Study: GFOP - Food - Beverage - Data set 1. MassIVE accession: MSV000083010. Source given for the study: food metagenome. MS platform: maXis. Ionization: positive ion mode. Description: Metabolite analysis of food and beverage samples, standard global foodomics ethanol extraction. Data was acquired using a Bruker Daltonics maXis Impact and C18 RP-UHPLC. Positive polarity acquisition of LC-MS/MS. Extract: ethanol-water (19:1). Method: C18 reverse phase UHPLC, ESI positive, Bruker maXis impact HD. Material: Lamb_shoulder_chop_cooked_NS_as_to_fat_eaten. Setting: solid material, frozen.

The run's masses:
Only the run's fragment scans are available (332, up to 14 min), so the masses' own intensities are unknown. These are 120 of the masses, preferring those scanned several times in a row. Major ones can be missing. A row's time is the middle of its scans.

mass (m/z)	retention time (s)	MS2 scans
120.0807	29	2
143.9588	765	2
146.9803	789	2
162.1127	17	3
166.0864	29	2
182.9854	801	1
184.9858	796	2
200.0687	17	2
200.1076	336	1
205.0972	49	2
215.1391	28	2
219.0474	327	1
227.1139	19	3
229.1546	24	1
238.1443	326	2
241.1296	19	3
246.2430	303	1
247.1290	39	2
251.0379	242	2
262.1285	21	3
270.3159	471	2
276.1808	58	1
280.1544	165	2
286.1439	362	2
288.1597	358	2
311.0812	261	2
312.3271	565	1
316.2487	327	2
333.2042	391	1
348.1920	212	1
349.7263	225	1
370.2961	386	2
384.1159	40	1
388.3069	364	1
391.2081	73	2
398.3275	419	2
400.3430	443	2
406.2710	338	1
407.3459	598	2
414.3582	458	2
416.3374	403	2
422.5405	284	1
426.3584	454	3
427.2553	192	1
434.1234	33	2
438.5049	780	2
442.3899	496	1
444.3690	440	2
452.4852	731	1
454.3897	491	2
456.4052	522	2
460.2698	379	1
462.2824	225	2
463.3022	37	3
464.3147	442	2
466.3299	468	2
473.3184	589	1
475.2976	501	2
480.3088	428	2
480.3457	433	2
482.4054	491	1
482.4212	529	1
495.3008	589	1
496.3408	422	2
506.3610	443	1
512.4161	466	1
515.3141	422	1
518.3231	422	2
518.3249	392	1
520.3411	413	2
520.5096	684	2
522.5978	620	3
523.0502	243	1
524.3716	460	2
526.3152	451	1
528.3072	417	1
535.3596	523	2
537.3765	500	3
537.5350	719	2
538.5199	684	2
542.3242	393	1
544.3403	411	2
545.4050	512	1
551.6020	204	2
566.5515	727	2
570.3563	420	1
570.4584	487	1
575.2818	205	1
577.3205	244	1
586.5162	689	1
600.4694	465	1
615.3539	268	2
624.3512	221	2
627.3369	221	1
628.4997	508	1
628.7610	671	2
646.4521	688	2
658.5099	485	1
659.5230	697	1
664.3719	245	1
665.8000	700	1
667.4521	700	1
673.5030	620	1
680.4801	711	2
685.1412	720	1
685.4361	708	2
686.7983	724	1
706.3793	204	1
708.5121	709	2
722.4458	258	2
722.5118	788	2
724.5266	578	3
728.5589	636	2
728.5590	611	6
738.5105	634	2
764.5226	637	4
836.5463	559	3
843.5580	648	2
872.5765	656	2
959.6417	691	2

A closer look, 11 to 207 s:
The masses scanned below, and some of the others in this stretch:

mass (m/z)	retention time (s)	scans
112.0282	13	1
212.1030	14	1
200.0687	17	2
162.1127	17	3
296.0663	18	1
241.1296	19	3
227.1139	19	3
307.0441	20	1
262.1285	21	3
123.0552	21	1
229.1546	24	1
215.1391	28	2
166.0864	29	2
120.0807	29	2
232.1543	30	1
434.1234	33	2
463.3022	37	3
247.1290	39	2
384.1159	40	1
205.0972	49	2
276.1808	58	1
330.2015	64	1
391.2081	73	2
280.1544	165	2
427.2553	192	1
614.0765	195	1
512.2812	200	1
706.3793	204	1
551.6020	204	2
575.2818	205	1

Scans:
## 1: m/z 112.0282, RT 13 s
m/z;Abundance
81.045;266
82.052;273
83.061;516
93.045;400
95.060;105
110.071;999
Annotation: No confident match or formula.

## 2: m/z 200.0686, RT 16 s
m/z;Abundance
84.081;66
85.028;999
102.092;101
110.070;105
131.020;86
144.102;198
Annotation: C7H15KNO3+; most likely C7H15NO3 as [M+K]+. No structure assigned. Another ion of the same compound would help confirm this. Estimated probability 0.83.

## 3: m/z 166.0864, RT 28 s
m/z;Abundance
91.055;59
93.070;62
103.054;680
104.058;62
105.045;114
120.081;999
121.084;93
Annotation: C9H11NO2, seen as [M+H]+. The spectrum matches Phenylalanine, c1ccc(CC(N)C(=O)O)cc1 (MSI level 2).

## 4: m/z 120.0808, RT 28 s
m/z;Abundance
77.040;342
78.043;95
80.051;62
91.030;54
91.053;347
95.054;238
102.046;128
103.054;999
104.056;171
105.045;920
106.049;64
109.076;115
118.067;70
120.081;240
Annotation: Losses from the precursor: NH3 to 103.054. Composition C8H10N+; not identified further. This scan alone may not settle the call.

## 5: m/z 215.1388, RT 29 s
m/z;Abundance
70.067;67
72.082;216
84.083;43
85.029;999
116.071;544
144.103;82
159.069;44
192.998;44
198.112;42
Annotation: C10H19N2O3+; most likely C10H18N2O3 as [M+H]+. No structure assigned. Estimated probability 0.83.

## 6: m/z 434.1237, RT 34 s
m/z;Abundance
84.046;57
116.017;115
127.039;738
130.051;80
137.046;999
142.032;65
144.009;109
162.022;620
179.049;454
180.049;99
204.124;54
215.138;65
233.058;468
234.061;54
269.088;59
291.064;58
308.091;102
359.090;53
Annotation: C16H24N3O9S+; most likely C16H23N3O9S as [M+H]+. No structure assigned. Estimated probability 0.73. Likely class: Carboxylic acids and derivatives.

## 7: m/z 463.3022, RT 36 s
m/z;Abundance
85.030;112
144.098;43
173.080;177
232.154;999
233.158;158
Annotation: Composition C22H43N2O8+; not identified further. Estimated probability 0.97.

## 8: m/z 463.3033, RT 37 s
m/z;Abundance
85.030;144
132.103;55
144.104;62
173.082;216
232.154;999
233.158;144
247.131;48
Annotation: Composition C22H43N2O8+; not identified further. Estimated probability 0.97.

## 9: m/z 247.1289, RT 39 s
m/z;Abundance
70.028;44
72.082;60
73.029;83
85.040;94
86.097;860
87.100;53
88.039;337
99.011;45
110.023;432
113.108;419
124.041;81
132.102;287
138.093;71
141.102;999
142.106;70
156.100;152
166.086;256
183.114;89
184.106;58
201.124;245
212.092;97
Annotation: Level 3: C10H18N2O5 | [M+H]+ | aspartylleucine or isomer | N(C(=O)C(N)CC(=O)O)C(CC(C)C)C(=O)O

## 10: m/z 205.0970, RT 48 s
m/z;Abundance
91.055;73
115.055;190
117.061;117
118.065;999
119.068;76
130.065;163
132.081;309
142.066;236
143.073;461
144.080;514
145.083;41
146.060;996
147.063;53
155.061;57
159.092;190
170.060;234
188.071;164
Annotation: [M+H]+, C11H12N2O2, c1cccc2c(CC(N)C(=O)O)c[nH]c12, Tryptophan [level 2]

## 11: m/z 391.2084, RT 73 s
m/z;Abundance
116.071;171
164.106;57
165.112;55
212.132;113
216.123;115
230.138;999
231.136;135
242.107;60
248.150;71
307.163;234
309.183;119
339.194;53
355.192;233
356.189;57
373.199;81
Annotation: Ion formula probably C17H31N2O8+. This scan alone may not settle the call.

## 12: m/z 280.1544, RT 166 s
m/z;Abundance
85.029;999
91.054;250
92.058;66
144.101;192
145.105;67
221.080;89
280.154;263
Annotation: Composition C15H22NO4+; not identified further. Estimated probability 1.00.

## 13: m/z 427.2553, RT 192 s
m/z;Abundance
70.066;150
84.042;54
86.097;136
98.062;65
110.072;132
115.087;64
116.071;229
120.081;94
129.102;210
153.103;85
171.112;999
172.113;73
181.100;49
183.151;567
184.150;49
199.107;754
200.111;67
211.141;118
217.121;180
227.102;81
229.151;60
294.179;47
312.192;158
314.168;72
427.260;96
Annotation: Small ions: 129.102 C6H13N2O+, 120.081 C8H10N+, 115.087 C5H11N2O+, 110.072 C5H8N3+, 86.097 C5H12N+.

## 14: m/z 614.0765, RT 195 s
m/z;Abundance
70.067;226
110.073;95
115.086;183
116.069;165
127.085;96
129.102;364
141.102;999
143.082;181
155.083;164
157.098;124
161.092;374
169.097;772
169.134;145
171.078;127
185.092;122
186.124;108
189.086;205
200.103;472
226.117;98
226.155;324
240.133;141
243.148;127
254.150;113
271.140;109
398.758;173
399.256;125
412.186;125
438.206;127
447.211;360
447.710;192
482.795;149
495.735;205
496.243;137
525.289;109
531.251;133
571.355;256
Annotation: Small ions: 169.134 C9H17N2O+, 161.092 C6H13N2O3+, 141.102 C7H13N2O+, 129.102 C6H13N2O+, 115.086 C5H11N2O+.

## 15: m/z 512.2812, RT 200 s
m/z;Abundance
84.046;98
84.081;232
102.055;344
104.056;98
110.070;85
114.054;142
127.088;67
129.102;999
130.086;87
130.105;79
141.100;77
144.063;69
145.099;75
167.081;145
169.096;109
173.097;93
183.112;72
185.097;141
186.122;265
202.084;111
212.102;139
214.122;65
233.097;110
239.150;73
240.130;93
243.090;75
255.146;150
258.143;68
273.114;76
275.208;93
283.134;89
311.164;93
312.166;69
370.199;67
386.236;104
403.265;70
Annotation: Small ions: 167.081 C8H11N2O2+, 130.086 C6H12NO2+, 129.102 C6H13N2O+, 102.055 C4H8NO2+, 84.081 C5H10N+.

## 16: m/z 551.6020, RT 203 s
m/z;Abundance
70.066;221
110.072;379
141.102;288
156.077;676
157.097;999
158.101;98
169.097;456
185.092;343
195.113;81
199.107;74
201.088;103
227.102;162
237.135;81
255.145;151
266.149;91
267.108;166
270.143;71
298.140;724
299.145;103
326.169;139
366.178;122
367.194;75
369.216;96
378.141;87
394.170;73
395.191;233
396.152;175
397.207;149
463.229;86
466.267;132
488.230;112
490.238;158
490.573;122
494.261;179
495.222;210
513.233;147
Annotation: Small ions: 157.097 C7H13N2O2+, 156.077 C6H10N3O2+, 141.102 C7H13N2O+, 110.072 C5H8N3+.

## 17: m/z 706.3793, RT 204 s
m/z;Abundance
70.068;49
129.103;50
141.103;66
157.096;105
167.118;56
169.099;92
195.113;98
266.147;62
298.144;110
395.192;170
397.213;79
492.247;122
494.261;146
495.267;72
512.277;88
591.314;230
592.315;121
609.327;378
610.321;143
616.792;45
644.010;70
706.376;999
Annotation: Small ions: 167.118 C9H15N2O+, 141.103 C7H13N2O+, 129.103 C6H13N2O+.

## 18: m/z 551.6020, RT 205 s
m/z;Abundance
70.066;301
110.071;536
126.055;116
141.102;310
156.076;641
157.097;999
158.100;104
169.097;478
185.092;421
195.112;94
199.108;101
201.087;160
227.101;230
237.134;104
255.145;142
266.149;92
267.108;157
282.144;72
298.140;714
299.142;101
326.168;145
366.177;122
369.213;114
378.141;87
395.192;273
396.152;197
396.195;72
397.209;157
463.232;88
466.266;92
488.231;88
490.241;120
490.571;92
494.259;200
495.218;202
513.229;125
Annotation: Small ions: 156.076 C6H10N3O2+, 126.055 C6H8NO2+, 110.071 C5H8N3+.

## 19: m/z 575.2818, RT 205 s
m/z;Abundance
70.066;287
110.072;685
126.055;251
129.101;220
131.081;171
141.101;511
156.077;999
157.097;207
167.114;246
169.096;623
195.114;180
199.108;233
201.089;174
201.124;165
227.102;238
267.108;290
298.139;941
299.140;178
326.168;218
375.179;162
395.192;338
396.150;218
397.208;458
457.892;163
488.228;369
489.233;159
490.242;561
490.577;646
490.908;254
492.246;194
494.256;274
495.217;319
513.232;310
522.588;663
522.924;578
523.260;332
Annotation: Small ions: 157.097 C7H13N2O2+, 156.077 C6H10N3O2+, 131.081 C5H11N2O2+, 126.055 C6H8NO2+, 110.072 C5H8N3+.

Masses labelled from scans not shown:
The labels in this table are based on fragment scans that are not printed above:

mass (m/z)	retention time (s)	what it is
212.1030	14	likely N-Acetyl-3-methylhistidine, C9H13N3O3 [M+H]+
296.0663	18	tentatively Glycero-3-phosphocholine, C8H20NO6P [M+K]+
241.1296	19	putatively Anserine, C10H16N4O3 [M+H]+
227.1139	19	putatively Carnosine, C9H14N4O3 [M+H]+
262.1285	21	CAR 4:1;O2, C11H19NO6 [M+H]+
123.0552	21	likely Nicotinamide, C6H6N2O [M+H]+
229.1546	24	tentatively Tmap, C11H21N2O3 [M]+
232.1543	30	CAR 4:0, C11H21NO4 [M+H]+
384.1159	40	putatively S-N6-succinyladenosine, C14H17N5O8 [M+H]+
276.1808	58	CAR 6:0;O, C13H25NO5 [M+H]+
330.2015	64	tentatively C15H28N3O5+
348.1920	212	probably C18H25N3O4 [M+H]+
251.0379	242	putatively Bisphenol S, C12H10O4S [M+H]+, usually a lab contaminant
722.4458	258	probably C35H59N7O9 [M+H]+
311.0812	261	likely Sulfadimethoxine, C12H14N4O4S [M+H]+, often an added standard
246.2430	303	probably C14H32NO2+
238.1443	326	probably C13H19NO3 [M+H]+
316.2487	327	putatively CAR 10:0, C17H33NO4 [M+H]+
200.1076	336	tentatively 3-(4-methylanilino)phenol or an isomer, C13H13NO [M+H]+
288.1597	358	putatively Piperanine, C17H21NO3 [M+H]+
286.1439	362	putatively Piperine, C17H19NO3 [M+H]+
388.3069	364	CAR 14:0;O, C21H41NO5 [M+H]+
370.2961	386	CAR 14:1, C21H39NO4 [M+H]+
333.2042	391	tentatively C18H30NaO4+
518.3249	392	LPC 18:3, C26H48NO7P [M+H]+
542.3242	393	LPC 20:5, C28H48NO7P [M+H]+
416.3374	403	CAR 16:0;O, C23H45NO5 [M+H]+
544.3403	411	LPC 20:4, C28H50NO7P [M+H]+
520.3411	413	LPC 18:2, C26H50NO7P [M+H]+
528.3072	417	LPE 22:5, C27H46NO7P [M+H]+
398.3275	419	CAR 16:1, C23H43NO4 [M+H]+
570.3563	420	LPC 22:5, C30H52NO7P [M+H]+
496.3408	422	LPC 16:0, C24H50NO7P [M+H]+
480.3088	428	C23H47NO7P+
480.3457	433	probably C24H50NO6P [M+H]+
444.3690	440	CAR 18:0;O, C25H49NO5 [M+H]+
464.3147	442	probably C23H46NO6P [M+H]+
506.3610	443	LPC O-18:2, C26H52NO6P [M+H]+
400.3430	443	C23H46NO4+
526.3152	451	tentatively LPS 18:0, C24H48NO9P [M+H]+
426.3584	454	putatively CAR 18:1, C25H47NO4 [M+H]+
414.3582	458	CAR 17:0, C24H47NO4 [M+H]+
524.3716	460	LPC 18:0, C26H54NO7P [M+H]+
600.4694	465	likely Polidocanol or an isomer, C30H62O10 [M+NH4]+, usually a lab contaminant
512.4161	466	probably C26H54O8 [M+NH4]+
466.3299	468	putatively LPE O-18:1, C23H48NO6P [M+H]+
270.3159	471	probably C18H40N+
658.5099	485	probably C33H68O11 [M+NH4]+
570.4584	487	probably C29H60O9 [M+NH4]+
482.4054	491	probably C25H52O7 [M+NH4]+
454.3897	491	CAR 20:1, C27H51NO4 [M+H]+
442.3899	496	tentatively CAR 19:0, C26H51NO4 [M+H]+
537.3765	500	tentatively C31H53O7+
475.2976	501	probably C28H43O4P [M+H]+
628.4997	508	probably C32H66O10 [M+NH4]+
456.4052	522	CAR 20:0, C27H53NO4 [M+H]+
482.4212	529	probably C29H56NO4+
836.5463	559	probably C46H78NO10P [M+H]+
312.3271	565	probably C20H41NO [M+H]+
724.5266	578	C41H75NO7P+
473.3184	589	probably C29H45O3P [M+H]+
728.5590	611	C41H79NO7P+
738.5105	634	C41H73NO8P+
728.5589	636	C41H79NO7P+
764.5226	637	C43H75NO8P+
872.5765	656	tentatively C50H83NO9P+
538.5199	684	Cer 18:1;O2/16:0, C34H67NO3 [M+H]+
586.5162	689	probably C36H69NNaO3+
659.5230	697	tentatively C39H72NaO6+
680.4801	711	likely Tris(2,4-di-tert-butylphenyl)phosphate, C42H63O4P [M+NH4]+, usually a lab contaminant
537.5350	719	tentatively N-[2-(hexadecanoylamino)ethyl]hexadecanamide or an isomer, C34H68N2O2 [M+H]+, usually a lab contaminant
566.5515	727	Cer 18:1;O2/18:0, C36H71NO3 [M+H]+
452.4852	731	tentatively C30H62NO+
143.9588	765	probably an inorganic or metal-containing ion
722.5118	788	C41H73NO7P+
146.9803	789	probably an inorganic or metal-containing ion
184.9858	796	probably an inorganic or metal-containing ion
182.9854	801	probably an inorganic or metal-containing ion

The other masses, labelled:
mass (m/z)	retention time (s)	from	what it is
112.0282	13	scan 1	unknown
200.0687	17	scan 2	probably C7H15NO3 [M+K]+
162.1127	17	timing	probably [M+H]+ of the molecule that gives 200.0687 (C7H15NO3)
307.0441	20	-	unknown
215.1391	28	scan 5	probably C10H18N2O3 [M+H]+
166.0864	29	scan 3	putatively Phenylalanine, C9H11NO2 [M+H]+
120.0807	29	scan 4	probably C8H10N+
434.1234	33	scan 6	probably C16H23N3O9S [M+H]+
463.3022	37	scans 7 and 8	C22H43N2O8+
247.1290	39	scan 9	tentatively aspartylleucine or an isomer, C10H18N2O5 [M+H]+
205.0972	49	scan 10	putatively Tryptophan, C11H12N2O2 [M+H]+
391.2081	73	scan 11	tentatively C17H31N2O8+
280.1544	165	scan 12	C15H22NO4+
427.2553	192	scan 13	unknown
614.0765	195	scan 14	unknown
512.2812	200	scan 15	unknown
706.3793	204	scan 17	unknown
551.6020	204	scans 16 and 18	unknown
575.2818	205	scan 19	unknown
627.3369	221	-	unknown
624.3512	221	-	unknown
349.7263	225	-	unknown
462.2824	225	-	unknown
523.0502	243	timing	probably [2M+Na]+ of the molecule that gives 251.0379 (putatively Bisphenol S), usually a lab contaminant
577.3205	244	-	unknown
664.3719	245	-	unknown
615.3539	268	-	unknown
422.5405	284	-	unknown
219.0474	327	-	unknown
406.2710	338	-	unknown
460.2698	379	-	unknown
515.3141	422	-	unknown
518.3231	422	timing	probably [M+Na]+ of the molecule that gives 496.3408 (LPC 16:0)
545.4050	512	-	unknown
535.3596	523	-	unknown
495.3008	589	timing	probably [M+Na]+ of the molecule that gives 473.3184 (C29H45O3P)
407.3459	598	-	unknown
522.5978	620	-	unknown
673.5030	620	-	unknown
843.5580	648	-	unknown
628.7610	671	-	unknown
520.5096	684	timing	probably [M+H-H2O]+ of the molecule that gives 538.5199 (Cer 18:1;O2/16:0)
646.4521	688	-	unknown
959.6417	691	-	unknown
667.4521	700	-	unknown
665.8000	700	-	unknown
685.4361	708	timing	probably [M+Na]+ of the molecule that gives 680.4801 (likely Tris(2,4-di-tert-butylphenyl)phosphate), usually a lab contaminant
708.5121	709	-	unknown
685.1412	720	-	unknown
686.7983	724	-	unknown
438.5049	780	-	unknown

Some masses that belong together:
- At 17 s, 2 masses probably come from one molecule, C7H15NO3: 200.0687 [M+K]+ and 162.1127 [M+H]+.
- At 242 s, 2 masses probably come from one molecule, putatively Bisphenol S (C12H10O4S), usually a lab contaminant: 251.0379 [M+H]+ and 523.0502 [2M+Na]+.
- At 422 s, 2 masses probably come from one molecule, LPC 16:0 (C24H50NO7P): 496.3408 [M+H]+ and 518.3231 [M+Na]+.
- At 589 s, 2 masses probably come from one molecule, C29H45O3P: 473.3184 [M+H]+ and 495.3008 [M+Na]+.
- At 684 s, 2 masses probably come from one molecule, Cer 18:1;O2/16:0 (C34H67NO3): 538.5199 [M+H]+ and 520.5096 [M+H-H2O]+.
- At 711 s, 2 masses probably come from one molecule, likely Tris(2,4-di-tert-butylphenyl)phosphate (C42H63O4P), usually a lab contaminant: 680.4801 [M+NH4]+ and 685.4361 [M+Na]+.